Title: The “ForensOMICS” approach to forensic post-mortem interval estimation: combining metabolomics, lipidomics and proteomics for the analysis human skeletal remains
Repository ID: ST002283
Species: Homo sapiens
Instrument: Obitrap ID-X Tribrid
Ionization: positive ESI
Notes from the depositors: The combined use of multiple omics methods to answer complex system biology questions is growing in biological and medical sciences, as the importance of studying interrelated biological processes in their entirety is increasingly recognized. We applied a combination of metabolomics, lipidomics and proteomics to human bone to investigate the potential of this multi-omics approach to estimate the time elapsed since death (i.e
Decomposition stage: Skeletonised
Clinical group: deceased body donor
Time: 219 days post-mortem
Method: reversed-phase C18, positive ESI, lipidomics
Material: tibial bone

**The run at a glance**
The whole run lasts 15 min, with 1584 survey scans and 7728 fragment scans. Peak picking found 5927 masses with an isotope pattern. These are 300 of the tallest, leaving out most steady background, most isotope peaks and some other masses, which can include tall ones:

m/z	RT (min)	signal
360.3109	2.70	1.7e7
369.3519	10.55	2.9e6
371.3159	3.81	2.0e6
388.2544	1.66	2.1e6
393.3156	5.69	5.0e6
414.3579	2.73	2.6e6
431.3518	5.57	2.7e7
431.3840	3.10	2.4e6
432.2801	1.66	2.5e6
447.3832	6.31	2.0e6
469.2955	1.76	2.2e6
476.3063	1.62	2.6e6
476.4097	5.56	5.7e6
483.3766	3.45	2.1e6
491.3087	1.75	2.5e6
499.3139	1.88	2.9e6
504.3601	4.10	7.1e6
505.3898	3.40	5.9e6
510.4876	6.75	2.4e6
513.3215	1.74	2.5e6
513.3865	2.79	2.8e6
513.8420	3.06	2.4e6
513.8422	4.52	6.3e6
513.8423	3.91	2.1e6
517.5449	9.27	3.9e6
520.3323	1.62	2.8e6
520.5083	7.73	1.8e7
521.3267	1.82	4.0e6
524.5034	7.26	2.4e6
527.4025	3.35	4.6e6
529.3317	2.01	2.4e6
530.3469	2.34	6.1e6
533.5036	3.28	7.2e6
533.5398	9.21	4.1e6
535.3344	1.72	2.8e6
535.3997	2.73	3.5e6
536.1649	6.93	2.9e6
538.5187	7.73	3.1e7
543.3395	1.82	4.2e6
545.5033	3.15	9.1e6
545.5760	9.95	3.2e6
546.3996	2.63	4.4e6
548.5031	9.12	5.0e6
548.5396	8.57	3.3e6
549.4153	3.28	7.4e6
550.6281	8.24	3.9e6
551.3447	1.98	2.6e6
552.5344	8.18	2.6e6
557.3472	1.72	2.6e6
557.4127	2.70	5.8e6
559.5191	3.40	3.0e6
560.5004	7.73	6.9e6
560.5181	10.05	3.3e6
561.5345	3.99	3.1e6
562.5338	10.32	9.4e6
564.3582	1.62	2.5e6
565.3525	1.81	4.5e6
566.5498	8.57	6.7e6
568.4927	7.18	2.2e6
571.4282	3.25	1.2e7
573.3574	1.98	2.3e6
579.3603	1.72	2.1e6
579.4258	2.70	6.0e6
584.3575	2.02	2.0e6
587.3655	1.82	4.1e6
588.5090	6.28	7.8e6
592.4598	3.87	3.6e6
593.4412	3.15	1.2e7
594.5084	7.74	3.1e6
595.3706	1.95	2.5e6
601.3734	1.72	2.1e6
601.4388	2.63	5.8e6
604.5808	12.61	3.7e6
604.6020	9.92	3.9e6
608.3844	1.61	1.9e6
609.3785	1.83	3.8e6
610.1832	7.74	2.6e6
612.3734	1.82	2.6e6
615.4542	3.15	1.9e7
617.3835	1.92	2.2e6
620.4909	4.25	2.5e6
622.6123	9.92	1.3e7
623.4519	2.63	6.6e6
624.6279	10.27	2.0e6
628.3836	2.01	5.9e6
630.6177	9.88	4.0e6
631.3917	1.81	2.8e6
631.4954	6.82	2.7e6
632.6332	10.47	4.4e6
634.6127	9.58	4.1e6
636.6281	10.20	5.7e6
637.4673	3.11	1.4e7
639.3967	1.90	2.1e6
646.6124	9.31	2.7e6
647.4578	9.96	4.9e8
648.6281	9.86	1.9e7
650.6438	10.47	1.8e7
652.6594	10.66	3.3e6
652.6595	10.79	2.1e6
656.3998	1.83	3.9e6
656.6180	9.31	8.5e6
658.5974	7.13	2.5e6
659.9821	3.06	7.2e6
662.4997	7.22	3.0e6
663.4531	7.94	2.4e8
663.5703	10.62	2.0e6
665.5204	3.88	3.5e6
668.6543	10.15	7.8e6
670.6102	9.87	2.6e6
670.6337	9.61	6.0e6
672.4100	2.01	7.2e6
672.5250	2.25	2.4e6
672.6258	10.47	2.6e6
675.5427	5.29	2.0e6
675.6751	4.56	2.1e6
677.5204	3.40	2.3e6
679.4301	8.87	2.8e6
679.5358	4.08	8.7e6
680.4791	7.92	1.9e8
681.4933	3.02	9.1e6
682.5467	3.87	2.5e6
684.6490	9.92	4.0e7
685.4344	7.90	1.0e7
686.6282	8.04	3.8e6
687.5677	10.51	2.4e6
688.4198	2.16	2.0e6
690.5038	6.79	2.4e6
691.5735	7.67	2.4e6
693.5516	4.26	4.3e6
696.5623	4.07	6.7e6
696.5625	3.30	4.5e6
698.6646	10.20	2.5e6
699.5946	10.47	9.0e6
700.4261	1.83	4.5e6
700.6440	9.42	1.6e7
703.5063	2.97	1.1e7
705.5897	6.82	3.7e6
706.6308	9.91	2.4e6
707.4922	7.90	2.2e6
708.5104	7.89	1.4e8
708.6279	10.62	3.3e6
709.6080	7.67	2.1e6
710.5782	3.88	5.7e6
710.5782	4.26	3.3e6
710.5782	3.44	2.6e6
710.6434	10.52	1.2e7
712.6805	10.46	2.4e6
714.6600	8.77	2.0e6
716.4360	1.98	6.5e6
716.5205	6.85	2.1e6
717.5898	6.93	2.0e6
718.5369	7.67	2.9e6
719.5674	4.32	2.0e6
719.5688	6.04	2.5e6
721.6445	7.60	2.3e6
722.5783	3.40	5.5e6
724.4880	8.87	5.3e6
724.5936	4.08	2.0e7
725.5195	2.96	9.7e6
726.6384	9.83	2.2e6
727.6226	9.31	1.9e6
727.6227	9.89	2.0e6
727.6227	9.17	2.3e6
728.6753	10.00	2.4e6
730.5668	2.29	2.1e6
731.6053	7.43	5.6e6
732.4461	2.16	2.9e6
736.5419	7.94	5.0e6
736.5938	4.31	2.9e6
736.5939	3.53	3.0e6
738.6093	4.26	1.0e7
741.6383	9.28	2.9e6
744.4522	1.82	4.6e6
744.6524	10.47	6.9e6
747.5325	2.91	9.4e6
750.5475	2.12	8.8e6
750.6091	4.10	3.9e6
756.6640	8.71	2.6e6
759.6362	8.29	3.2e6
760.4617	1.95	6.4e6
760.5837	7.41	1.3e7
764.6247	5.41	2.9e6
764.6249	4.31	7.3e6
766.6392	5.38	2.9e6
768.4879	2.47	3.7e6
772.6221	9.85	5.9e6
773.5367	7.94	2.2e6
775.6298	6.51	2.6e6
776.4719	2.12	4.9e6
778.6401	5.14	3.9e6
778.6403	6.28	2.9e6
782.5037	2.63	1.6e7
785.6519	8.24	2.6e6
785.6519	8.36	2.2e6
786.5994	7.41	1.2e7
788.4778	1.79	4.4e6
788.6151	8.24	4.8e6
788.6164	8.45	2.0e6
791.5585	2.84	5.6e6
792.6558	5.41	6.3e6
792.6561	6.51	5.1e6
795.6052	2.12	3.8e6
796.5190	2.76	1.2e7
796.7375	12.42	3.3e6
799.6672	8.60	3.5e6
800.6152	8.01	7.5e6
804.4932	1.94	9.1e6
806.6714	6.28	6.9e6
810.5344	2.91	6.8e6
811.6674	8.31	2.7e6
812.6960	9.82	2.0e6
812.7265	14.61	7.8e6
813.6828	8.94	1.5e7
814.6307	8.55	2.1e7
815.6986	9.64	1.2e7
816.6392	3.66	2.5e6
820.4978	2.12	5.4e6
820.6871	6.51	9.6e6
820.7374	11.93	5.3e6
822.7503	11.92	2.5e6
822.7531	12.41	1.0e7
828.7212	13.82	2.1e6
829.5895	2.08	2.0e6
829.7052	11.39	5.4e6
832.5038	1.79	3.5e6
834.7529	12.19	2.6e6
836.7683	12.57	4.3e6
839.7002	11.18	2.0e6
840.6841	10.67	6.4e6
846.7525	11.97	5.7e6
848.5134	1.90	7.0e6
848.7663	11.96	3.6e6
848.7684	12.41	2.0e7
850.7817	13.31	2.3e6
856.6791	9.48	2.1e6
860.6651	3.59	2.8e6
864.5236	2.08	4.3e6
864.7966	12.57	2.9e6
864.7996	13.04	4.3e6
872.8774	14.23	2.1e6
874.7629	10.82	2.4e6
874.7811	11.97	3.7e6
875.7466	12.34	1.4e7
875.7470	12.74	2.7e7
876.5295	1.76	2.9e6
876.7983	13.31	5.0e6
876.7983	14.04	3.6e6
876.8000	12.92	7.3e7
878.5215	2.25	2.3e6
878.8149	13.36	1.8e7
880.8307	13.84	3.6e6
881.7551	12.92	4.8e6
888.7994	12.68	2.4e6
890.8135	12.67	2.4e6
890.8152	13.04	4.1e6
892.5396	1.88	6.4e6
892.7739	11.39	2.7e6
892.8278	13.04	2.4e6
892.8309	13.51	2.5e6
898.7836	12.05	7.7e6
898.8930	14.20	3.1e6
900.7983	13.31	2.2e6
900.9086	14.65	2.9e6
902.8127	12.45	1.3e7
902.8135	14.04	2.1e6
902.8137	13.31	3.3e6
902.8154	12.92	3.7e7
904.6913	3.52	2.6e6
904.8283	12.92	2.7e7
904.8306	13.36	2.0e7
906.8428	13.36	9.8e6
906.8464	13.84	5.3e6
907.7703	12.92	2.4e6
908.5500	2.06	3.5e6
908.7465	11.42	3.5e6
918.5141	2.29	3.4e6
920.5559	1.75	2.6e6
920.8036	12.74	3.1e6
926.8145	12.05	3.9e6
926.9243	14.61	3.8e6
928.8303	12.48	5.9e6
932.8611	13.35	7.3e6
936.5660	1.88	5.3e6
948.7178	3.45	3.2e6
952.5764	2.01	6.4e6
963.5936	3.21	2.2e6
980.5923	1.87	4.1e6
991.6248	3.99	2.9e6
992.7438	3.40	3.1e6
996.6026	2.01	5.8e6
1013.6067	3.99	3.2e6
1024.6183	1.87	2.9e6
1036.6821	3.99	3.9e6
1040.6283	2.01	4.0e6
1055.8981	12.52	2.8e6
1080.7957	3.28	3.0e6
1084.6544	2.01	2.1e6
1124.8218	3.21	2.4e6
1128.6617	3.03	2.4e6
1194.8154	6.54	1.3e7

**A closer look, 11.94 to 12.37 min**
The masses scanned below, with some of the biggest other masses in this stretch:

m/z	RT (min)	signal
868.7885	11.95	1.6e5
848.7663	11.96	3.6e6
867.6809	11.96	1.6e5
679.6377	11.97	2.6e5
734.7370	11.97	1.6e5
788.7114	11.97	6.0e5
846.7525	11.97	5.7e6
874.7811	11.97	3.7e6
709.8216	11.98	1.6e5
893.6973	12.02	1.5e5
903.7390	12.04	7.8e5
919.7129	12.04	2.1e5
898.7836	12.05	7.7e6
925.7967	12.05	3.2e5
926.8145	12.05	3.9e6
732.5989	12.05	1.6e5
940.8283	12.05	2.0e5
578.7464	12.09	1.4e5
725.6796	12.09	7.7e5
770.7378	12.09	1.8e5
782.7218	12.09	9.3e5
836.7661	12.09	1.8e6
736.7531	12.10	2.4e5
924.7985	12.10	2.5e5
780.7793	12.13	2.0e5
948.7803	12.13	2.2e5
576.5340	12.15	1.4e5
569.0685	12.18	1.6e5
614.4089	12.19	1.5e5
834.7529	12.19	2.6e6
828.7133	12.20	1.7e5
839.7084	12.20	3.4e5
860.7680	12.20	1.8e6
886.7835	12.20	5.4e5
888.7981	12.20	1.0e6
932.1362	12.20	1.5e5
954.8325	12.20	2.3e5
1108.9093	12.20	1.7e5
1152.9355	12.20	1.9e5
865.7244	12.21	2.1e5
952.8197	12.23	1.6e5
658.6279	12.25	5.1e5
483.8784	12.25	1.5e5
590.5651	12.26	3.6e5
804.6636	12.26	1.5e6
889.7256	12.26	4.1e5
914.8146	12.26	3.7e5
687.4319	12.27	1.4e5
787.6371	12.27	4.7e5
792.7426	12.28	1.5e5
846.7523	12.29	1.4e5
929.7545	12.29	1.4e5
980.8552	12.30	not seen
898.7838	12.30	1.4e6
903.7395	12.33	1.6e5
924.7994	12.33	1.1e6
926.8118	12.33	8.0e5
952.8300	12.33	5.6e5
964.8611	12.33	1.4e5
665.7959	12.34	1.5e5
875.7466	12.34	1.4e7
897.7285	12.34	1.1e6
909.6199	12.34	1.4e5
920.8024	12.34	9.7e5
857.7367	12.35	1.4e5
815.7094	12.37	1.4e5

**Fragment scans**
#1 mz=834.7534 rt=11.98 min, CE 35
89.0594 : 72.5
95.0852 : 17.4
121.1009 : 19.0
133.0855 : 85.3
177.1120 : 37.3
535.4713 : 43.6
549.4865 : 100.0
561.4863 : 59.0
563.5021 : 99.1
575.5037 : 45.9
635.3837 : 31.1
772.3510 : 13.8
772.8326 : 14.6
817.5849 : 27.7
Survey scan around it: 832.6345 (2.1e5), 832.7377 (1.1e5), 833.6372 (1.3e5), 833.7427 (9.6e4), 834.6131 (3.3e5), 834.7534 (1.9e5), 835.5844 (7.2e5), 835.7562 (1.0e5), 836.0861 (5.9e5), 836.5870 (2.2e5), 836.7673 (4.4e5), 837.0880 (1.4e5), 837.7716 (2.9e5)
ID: Best ion formula, uncertain: C52H100NO6+.
Peaks:
- 95.0852: C7H11+
- 121.1009: C9H13+
- 535.4713: C34H63O4+
- 549.4865: C35H65O4+
- 561.4863: C36H65O4+
- 563.5021: C36H67O4+
- 575.5037: C37H67O4+

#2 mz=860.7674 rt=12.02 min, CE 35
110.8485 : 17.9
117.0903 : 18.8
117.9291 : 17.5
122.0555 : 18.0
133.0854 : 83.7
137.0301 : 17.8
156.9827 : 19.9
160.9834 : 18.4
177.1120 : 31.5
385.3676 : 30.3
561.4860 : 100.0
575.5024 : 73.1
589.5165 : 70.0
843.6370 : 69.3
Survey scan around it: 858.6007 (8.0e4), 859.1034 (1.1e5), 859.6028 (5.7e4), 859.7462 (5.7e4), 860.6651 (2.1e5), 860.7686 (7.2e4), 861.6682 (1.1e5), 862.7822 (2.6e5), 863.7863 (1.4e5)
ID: C54H102NO6+; most likely C54H98O6 as [M+NH4]+. No structure assigned. Estimated probability 1.00. Class: Glycerolipids.
Peaks:
- 117.0903: C6H13O2+
- 385.3676: C24H49O3+
- 561.4860: C36H65O4+
- 575.5024: C37H67O4+
- 589.5165: C38H69O4+

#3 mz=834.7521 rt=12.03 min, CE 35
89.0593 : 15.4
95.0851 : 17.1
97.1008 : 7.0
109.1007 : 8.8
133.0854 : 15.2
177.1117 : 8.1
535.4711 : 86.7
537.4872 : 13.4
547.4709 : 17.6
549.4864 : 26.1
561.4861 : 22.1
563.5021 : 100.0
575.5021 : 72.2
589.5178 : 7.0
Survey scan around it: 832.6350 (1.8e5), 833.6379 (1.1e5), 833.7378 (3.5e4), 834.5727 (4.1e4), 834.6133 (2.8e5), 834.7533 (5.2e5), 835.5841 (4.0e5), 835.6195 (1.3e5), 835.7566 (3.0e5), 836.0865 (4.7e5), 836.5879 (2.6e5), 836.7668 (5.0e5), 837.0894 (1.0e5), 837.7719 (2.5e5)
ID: Lipid: TG 49:2 (C52H96O6, [M+NH4]+).
Peaks:
- 95.0851: C7H11+
- 97.1008: C7H13+
- 109.1007: C8H13+
- 535.4711: C34H63O4+
- 537.4872: C34H65O4+
- 547.4709: C35H63O4+
- 549.4864: C35H65O4+
- 561.4861: C36H65O4+
- 563.5021: C36H67O4+
- 575.5021: C37H67O4+
- 589.5178: C38H69O4+

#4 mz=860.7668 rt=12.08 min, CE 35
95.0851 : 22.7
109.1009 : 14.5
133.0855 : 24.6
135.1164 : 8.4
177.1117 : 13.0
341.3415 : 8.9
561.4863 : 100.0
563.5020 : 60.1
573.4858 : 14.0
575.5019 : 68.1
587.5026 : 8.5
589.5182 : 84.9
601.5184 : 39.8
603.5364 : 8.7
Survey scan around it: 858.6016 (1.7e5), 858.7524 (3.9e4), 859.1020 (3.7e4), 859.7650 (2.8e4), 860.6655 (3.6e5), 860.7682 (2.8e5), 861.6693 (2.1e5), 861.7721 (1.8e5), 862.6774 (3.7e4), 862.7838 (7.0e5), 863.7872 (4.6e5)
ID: C54H102NO6+; most likely C54H98O6 as [M+NH4]+. No structure assigned. Estimated probability 0.97. Class: Glycerolipids.
Peaks:
- 95.0851: C7H11+
- 109.1009: C8H13+
- 135.1164: C10H15+
- 341.3415: C22H45O2+
- 561.4863: C36H65O4+
- 563.5020: C36H67O4+
- 573.4858: C37H65O4+
- 575.5019: C37H67O4+
- 587.5026: C38H67O4+
- 589.5182: C38H69O4+
- 601.5184: C39H69O4+

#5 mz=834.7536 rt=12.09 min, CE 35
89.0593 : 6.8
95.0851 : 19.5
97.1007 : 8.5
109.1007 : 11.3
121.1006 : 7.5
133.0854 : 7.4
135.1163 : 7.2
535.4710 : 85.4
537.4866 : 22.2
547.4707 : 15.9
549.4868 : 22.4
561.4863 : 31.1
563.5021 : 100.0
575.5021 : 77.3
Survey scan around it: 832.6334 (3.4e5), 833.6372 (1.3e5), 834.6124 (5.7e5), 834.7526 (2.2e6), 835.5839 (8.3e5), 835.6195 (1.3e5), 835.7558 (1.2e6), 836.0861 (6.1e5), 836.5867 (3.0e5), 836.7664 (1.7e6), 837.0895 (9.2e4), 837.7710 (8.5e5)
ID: Level 3: TG 49:2 | C52H96O6 | [M+NH4]+.
Peaks:
- 95.0851: C7H11+
- 97.1007: C7H13+
- 109.1007: C8H13+
- 121.1006: C9H13+
- 135.1163: C10H15+
- 535.4710: C34H63O4+
- 537.4866: C34H65O4+
- 547.4707: C35H63O4+
- 549.4868: C35H65O4+
- 561.4863: C36H65O4+
- 563.5021: C36H67O4+
- 575.5021: C37H67O4+

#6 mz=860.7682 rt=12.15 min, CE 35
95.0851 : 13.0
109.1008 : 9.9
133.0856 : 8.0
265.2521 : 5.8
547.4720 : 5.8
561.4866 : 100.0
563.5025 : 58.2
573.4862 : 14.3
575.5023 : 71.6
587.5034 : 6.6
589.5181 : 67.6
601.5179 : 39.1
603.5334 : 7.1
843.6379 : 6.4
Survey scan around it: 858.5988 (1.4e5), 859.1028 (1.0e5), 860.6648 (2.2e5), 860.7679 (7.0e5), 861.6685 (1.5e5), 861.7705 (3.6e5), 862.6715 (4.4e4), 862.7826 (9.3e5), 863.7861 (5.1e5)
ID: Lipid: TG 51:3 (C54H98O6, [M+NH4]+).
Peaks:
- 95.0851: C7H11+
- 109.1008: C8H13+
- 265.2521: C18H33O+
- 547.4720: C35H63O4+
- 561.4866: C36H65O4+
- 563.5025: C36H67O4+
- 573.4862: C37H65O4+
- 575.5023: C37H67O4+
- 587.5034: C38H67O4+
- 589.5181: C38H69O4+
- 601.5179: C39H69O4+
- 603.5334: C39H71O4+

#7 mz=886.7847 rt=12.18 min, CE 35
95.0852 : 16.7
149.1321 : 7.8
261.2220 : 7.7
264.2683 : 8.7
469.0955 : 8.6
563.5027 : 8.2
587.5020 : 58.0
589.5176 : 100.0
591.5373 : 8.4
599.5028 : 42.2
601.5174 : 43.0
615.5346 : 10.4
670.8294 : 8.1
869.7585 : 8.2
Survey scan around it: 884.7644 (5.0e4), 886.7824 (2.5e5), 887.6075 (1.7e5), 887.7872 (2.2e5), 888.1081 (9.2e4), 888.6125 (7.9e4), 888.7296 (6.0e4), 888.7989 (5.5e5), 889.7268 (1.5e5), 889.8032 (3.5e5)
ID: Lipid: TG 53:4 (C56H100O6, [M+NH4]+).
Peaks:
- 95.0852: C7H11+
- 149.1321: C11H17+
- 264.2683: C18H34N+
- 563.5027: C36H67O4+
- 587.5020: C38H67O4+
- 589.5176: C38H69O4+
- 599.5028: C39H67O4+
- 601.5174: C39H69O4+
- 615.5346: C40H71O4+
- 869.7585: C56H101O6+

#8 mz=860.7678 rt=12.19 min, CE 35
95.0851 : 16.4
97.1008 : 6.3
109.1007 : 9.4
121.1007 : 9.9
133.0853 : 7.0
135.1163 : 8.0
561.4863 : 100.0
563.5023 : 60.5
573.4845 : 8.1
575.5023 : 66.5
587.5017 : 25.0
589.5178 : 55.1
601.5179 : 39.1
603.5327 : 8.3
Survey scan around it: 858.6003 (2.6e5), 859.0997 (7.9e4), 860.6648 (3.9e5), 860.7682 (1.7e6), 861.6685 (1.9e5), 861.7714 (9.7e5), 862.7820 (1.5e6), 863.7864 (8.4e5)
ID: Lipid: TG 51:3 (C54H98O6, [M+NH4]+). Sum composition; the individual chains are not resolved.
Peaks:
- 95.0851: C7H11+
- 97.1008: C7H13+
- 109.1007: C8H13+
- 121.1007: C9H13+
- 135.1163: C10H15+
- 561.4863: C36H65O4+
- 563.5023: C36H67O4+
- 573.4845: C37H65O4+
- 575.5023: C37H67O4+
- 587.5017: C38H67O4+
- 589.5178: C38H69O4+
- 601.5179: C39H69O4+
- 603.5327: C39H71O4+

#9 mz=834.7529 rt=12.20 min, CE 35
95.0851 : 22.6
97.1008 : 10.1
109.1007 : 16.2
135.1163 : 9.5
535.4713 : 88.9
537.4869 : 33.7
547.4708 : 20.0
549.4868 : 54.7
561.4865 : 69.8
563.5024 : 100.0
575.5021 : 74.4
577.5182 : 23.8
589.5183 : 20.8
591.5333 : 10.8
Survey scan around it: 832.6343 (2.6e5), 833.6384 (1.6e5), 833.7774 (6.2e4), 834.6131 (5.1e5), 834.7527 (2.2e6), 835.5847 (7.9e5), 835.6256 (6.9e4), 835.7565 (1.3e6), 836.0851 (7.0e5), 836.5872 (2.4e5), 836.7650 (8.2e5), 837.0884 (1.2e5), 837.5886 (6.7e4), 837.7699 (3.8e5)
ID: [M+NH4]+ of TG 49:2, C52H96O6 (rule-based lipid annotation). Only the total of carbons and double bonds is known.
Peaks:
- 95.0851: C7H11+
- 97.1008: C7H13+
- 109.1007: C8H13+
- 135.1163: C10H15+
- 535.4713: C34H63O4+
- 537.4869: C34H65O4+
- 547.4708: C35H63O4+
- 549.4868: C35H65O4+
- 561.4865: C36H65O4+
- 563.5024: C36H67O4+
- 575.5021: C37H67O4+
- 577.5182: C37H69O4+
- 589.5183: C38H69O4+
- 591.5333: C38H71O4+

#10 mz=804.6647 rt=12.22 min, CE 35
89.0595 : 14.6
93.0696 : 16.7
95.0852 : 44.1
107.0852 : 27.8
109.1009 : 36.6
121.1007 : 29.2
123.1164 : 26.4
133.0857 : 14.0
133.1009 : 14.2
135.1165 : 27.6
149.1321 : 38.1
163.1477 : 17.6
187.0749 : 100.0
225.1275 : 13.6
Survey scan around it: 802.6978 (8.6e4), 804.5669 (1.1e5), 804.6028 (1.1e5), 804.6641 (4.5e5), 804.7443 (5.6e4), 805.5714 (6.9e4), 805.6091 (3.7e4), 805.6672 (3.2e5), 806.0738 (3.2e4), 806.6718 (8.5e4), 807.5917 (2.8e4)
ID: C56H86NO2+; most likely C56H82O2 as [M+NH4]+. No structure assigned. Estimated probability 0.76. Class: Prenol lipids.
Peaks:
- 93.0696: C7H9+
- 95.0852: C7H11+
- 107.0852: C8H11+
- 109.1009: C8H13+
- 121.1007: C9H13+
- 123.1164: C9H15+
- 135.1165: C10H15+
- 149.1321: C11H17+
- 163.1477: C12H19+
- 187.0749: C12H11O2+
- 225.1275: C16H17O+

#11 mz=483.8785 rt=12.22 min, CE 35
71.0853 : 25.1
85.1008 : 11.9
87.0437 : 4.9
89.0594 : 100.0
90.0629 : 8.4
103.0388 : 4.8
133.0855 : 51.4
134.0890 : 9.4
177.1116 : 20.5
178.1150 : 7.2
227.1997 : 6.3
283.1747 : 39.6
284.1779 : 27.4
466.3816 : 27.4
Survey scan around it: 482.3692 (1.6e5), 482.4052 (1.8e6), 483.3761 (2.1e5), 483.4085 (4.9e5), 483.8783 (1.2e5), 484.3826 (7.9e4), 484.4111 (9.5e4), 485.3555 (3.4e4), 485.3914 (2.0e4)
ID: Low-mass fragments fit 89.0594 C4H9O2+, 85.1008 C6H13+, 71.0853 C5H11+. The spectrum may be mixed.

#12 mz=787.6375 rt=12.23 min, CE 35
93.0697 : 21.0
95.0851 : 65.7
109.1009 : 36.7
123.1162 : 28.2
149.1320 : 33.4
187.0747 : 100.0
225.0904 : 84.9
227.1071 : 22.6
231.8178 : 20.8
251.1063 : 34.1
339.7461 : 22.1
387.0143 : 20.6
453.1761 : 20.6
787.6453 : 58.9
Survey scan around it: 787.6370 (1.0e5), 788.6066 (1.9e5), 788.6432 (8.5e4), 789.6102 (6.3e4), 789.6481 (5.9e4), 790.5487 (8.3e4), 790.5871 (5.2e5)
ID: Elutes with scan 10, and together they fit one molecule, C56H82O2, as [M+NH4]+ there and [M+H]+ here. Without that clue: Low-mass fragments fit 149.1320 C11H17+, 123.1162 C9H15+, 109.1009 C8H13+, 95.0851 C7H11+, 93.0697 C7H9+.

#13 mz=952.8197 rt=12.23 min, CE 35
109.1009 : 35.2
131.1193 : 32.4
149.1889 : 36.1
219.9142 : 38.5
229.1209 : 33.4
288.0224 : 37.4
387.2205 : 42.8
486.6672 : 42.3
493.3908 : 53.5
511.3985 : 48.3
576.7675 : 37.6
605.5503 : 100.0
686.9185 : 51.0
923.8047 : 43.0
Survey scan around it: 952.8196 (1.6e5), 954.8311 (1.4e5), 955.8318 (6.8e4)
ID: The ion is C61H108NO6+. What was isolated is the M+2 isotope of that ion.

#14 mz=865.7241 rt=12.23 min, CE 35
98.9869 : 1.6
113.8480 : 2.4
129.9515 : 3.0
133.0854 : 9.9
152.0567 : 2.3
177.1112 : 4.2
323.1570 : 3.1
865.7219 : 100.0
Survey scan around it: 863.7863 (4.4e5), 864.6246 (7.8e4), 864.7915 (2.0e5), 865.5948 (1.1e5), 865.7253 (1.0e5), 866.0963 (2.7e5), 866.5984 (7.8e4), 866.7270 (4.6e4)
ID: Elutes with scan 6, and the two masses fit one molecule, C54H98O6, as [M+NH4]+ there and [M+Na]+ here. That would make the ion C54H98NaO6+.

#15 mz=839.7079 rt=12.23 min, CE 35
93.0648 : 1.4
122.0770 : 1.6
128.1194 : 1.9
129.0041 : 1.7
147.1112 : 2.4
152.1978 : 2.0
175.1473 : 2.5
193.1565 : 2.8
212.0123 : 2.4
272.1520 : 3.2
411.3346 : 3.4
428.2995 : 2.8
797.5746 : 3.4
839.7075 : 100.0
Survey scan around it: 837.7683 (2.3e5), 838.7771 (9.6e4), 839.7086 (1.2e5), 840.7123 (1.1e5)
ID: This mass peaks at the same time as that of scan 3, and the two masses fit one molecule, C52H96O6, as [M+NH4]+ there and [M+Na]+ here. Without that clue: Best ion formula, uncertain: C54H95O6+. This scan alone may not settle the call.

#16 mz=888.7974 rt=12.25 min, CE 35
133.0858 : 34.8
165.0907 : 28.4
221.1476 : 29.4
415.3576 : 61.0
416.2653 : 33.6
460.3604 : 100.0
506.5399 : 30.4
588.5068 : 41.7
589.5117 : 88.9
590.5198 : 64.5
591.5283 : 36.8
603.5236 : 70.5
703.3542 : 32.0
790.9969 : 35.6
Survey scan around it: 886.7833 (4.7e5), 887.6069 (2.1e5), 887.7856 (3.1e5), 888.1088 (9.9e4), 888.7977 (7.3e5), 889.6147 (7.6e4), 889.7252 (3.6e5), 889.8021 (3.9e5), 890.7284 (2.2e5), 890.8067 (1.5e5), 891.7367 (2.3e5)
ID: Best ion formula, uncertain: C56H106NO6+. This scan alone may not settle the call.

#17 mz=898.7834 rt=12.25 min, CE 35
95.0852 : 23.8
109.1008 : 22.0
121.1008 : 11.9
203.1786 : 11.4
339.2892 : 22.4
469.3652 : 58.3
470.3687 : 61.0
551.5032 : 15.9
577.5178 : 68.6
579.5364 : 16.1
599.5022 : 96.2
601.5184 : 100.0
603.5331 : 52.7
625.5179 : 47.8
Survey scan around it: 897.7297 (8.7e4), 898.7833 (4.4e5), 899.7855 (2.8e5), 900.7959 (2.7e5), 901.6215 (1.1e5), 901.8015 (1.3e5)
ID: triacylglycerol; TG 54:5; C57H100O6; [M+NH4]+.
Peaks:
- 95.0852: C7H11+
- 109.1008: C8H13+
- 121.1008: C9H13+
- 203.1786: C15H23+
- 339.2892: C21H39O3+
- 469.3652: C31H49O3+
- 551.5032: C35H67O4+
- 577.5178: C37H69O4+
- 579.5364: C40H69NO+•
- 599.5022: C39H67O4+
- 601.5184: C39H69O4+
- 603.5331: C39H71O4+
- 625.5179: C41H69O4+

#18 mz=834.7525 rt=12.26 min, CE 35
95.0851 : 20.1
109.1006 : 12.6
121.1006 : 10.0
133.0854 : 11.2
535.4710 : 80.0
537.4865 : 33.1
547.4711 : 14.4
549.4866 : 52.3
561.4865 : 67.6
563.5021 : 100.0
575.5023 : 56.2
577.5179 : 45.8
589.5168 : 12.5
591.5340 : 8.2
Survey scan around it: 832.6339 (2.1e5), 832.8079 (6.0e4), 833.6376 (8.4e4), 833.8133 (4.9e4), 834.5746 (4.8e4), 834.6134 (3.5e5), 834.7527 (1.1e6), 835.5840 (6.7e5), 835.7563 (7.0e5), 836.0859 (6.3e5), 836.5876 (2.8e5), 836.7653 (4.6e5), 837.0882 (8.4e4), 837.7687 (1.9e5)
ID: Lipid: TG 49:2 (C52H96O6, [M+NH4]+).
Peaks:
- 95.0851: C7H11+
- 109.1006: C8H13+
- 121.1006: C9H13+
- 535.4710: C34H63O4+
- 537.4865: C34H65O4+
- 547.4711: C35H63O4+
- 549.4866: C35H65O4+
- 561.4865: C36H65O4+
- 563.5021: C36H67O4+
- 575.5023: C37H67O4+
- 577.5179: C37H69O4+
- 589.5168: C38H69O4+
- 591.5340: C38H71O4+

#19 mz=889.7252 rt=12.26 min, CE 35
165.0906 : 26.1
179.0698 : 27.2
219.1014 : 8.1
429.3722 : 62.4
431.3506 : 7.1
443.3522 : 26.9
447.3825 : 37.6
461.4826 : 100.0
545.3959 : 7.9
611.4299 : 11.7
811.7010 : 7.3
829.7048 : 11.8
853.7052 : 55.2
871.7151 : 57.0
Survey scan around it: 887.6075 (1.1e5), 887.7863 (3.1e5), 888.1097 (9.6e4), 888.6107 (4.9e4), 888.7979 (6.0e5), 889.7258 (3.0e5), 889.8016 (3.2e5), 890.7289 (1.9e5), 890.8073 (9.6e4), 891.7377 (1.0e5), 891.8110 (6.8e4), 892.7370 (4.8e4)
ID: Best ion formula, uncertain: C56H98NaO6+. Another ion of the same compound would help confirm this. Estimated probability 0.72. The spectrum may be mixed.
Peaks:
- 165.0906: C10H13O2+
- 179.0698: C10H11O3+
- 219.1014: C13H15O3+
- 429.3722: C29H49O2+
- 431.3506: C28H47O3+
- 443.3522: C29H47O3+
- 447.3825: C29H51O3+
- 545.3959: C35H54NaO3+
- 871.7151: C56H96NaO5+

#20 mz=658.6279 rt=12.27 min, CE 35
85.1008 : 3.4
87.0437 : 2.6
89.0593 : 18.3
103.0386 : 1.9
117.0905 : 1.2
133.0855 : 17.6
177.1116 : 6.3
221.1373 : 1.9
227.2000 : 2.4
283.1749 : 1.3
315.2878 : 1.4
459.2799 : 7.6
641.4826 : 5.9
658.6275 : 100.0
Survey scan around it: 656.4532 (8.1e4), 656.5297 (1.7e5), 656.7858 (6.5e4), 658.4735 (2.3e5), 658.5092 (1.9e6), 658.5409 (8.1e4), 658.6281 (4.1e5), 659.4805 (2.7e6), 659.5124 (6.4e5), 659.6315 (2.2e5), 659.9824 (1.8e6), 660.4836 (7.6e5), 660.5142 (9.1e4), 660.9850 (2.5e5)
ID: Low-mass fragments fit 117.0905 C6H13O2+, 103.0386 C4H7O3+, 89.0593 C4H9O2+, 87.0437 C4H7O2+, 85.1008 C6H13+. The spectrum may be mixed.

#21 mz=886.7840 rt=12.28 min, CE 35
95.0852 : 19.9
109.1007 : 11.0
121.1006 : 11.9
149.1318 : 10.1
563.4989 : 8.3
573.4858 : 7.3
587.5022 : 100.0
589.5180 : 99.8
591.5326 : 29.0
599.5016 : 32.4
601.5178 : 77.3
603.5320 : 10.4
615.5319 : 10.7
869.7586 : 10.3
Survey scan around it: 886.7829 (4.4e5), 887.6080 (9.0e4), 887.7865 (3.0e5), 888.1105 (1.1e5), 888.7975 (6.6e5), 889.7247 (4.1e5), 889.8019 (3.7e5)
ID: [M+NH4]+ of TG 53:4, C56H100O6 (rule-based lipid annotation).
Peaks:
- 95.0852: C7H11+
- 109.1007: C8H13+
- 121.1006: C9H13+
- 149.1318: C11H17+
- 573.4858: C37H65O4+
- 587.5022: C38H67O4+
- 589.5180: C38H69O4+
- 591.5326: C38H71O4+
- 599.5016: C39H67O4+
- 601.5178: C39H69O4+
- 603.5320: C39H71O4+
- 615.5319: C40H71O4+
- 869.7586: C56H101O6+

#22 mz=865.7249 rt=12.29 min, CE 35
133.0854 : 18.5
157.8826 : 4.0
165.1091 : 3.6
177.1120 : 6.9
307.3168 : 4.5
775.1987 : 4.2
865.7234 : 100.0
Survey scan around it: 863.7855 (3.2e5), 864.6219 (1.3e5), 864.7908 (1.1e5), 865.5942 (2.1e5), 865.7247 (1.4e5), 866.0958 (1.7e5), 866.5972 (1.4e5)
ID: Comes out with scan 6, and the two masses fit one molecule, C54H98O6, as [M+NH4]+ there and [M+Na]+ here. The ion is then C54H98NaO6+.

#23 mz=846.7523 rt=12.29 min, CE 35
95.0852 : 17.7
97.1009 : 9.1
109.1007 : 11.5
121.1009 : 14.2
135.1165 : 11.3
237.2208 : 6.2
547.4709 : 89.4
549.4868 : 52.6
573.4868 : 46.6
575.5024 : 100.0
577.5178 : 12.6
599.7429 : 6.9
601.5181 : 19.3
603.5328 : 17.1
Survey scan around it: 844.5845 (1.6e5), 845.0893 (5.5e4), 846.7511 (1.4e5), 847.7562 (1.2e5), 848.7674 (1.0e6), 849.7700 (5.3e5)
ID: C53H100NO6+; most likely C53H96O6 as [M+NH4]+. No structure assigned. Estimated probability 0.96. Class: Glycerolipids.
Peaks:
- 95.0852: C7H11+
- 97.1009: C7H13+
- 109.1007: C8H13+
- 121.1009: C9H13+
- 135.1165: C10H15+
- 237.2208: C16H29O+
- 547.4709: C35H63O4+
- 549.4868: C35H65O4+
- 573.4868: C37H65O4+
- 575.5024: C37H67O4+
- 577.5178: C37H69O4+
- 601.5181: C39H69O4+
- 603.5328: C39H71O4+

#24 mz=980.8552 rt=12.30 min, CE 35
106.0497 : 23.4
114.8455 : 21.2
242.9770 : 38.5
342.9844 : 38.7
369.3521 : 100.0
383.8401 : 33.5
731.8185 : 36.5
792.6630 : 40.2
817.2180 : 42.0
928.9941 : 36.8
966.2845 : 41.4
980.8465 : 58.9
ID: Best ion formula, uncertain: C63H112NO6+. What was isolated is the M+2 isotope of that ion.

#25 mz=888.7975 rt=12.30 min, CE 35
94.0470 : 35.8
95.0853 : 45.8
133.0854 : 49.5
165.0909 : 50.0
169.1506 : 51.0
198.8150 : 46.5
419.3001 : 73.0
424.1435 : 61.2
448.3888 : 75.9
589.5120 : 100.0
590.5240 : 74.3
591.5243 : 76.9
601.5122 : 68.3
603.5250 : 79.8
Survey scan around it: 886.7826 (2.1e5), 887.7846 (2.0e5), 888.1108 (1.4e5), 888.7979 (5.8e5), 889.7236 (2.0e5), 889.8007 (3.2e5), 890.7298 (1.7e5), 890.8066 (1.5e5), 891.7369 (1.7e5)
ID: Best ion formula, uncertain: C56H106NO6+.

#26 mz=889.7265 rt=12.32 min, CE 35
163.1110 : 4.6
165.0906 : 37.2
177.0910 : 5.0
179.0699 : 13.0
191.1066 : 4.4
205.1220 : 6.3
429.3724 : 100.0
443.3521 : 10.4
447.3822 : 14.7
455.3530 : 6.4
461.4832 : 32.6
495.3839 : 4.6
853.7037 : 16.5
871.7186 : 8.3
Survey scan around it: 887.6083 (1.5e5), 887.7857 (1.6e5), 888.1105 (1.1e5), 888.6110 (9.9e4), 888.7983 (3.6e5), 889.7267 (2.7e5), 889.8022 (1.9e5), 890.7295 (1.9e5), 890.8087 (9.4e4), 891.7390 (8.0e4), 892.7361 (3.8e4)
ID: Best ion formula, uncertain: C58H97O6+. Estimated probability 0.66.
Peaks:
- 163.1110: C11H15O+
- 165.0906: C10H13O2+
- 177.0910: C11H13O2+
- 179.0699: C10H11O3+
- 191.1066: C12H15O2+
- 205.1220: C13H17O2+
- 429.3724: C29H49O2+
- 443.3521: C29H47O3+
- 447.3822: C29H51O3+
- 853.7037: C58H93O4+

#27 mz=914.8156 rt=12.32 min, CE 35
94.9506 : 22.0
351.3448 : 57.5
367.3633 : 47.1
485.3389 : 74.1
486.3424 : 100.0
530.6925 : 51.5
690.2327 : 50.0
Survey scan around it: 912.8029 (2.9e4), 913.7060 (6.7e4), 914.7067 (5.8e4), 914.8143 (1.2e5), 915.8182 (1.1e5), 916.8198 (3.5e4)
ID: Best ion formula, uncertain: C58H108NO6+. Some main peaks are unassigned, so the spectrum may be mixed.

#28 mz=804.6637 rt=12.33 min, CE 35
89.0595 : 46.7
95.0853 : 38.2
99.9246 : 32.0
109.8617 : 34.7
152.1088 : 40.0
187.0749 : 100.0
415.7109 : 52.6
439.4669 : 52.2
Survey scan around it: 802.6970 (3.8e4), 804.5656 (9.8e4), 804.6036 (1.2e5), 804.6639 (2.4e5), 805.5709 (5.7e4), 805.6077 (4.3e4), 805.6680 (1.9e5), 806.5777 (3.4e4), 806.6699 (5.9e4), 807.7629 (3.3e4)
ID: Best ion formula, uncertain: C56H86NO2+. This scan alone may not settle the call. Some main peaks are unassigned, so the spectrum may be mixed.

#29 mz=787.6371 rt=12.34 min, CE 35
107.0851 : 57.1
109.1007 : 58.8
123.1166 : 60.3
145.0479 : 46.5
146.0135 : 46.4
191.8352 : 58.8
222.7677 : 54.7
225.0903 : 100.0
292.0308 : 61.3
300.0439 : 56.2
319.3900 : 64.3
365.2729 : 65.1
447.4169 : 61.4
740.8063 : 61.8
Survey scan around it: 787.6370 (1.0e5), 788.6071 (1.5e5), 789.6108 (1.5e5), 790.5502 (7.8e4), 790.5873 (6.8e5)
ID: Comes out with scan 10, and together they fit one molecule, C56H82O2, as [M+NH4]+ there and [M+H]+ here. That would make the ion C56H83O2+.

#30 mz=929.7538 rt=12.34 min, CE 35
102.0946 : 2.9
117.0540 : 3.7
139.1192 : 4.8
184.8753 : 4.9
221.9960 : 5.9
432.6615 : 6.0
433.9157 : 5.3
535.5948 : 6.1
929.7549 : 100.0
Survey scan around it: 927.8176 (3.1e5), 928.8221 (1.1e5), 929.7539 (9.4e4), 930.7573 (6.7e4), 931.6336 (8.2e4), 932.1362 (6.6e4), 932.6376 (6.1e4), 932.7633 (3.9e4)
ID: Best ion formula, uncertain: C61H101O6+. This scan alone may not settle the call.

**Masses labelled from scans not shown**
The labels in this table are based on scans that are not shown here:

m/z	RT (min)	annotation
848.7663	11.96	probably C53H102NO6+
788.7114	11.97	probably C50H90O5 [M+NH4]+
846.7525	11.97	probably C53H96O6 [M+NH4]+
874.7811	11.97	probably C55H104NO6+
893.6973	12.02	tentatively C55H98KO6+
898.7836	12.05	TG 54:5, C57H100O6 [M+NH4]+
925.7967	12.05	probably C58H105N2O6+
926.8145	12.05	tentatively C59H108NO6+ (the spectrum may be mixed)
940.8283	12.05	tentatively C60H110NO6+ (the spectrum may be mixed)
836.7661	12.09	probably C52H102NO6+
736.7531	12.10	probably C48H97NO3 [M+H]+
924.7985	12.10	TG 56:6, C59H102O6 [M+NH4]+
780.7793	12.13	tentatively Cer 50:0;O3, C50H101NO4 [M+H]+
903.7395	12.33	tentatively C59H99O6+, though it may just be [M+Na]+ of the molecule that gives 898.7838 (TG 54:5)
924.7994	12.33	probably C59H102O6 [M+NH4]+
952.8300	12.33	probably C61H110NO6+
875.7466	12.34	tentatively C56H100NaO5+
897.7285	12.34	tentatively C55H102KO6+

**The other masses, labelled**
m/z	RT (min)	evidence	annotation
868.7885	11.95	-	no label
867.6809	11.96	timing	probably [M+K]+ of the molecule that gives 846.7525 (C53H96O6)
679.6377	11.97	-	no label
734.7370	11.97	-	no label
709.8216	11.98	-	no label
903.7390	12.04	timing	probably [M+Na]+ of the molecule that gives 898.7836 (TG 54:5)
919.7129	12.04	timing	probably [M+K]+ of the molecule that gives 898.7836 (TG 54:5)
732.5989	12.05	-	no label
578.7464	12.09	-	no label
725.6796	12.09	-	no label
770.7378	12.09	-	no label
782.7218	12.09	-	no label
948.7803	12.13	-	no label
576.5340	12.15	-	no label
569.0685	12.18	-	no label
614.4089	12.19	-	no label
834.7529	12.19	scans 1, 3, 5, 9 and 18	TG 49:2, C52H96O6 [M+NH4]+
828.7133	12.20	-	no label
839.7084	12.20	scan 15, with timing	tentatively C54H95O6+, though it may just be [M+Na]+ of the molecule that gives 834.7529 (TG 49:2)
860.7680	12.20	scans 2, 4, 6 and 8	TG 51:3, C54H98O6 [M+NH4]+
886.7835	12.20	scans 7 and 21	TG 53:4, C56H100O6 [M+NH4]+
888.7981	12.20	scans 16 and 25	tentatively C56H106NO6+
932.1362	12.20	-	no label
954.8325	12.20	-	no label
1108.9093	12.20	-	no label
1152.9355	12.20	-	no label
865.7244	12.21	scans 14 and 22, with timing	probably [M+Na]+ of the molecule that gives 860.7680 (TG 51:3)
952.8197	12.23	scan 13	perhaps an isotope peak of C61H108NO6+
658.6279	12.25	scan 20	no label
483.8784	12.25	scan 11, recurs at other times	no label (perhaps background, or a peak's tail)
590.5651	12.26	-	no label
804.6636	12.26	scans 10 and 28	probably C56H82O2 [M+NH4]+
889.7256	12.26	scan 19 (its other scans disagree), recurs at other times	tentatively C56H98NaO6+ (the spectrum may be mixed) (perhaps background, or a peak's tail)
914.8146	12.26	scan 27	tentatively C58H108NO6+ (the spectrum may be mixed)
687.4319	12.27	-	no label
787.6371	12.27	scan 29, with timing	probably [M+H]+ of the molecule that gives 804.6636 (C56H82O2)
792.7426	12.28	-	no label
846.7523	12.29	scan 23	probably C53H96O6 [M+NH4]+
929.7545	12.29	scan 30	tentatively C61H101O6+
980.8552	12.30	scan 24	perhaps an isotope peak of C63H112NO6+ (not in the survey scan, so doubtful)
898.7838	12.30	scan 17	TG 54:5, C57H100O6 [M+NH4]+
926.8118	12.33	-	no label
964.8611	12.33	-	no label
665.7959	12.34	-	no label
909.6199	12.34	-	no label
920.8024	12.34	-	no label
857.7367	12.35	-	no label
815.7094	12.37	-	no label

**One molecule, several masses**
- At 11.97 min, 2 masses probably come from one molecule, C53H96O6: 846.7525 [M+NH4]+ and 867.6809 [M+K]+.
- At 12.05 min, 3 masses probably come from one molecule, TG 54:5 (C57H100O6): 898.7836 [M+NH4]+, 903.7390 [M+Na]+ and 919.7129 [M+K]+.
- At 12.20 min, 2 masses probably come from one molecule, TG 51:3 (C54H98O6): 860.7680 [M+NH4]+ and 865.7244 [M+Na]+.
- At 12.26 min, 2 masses probably come from one molecule, C56H82O2: 804.6636 [M+NH4]+ and 787.6371 [M+H]+.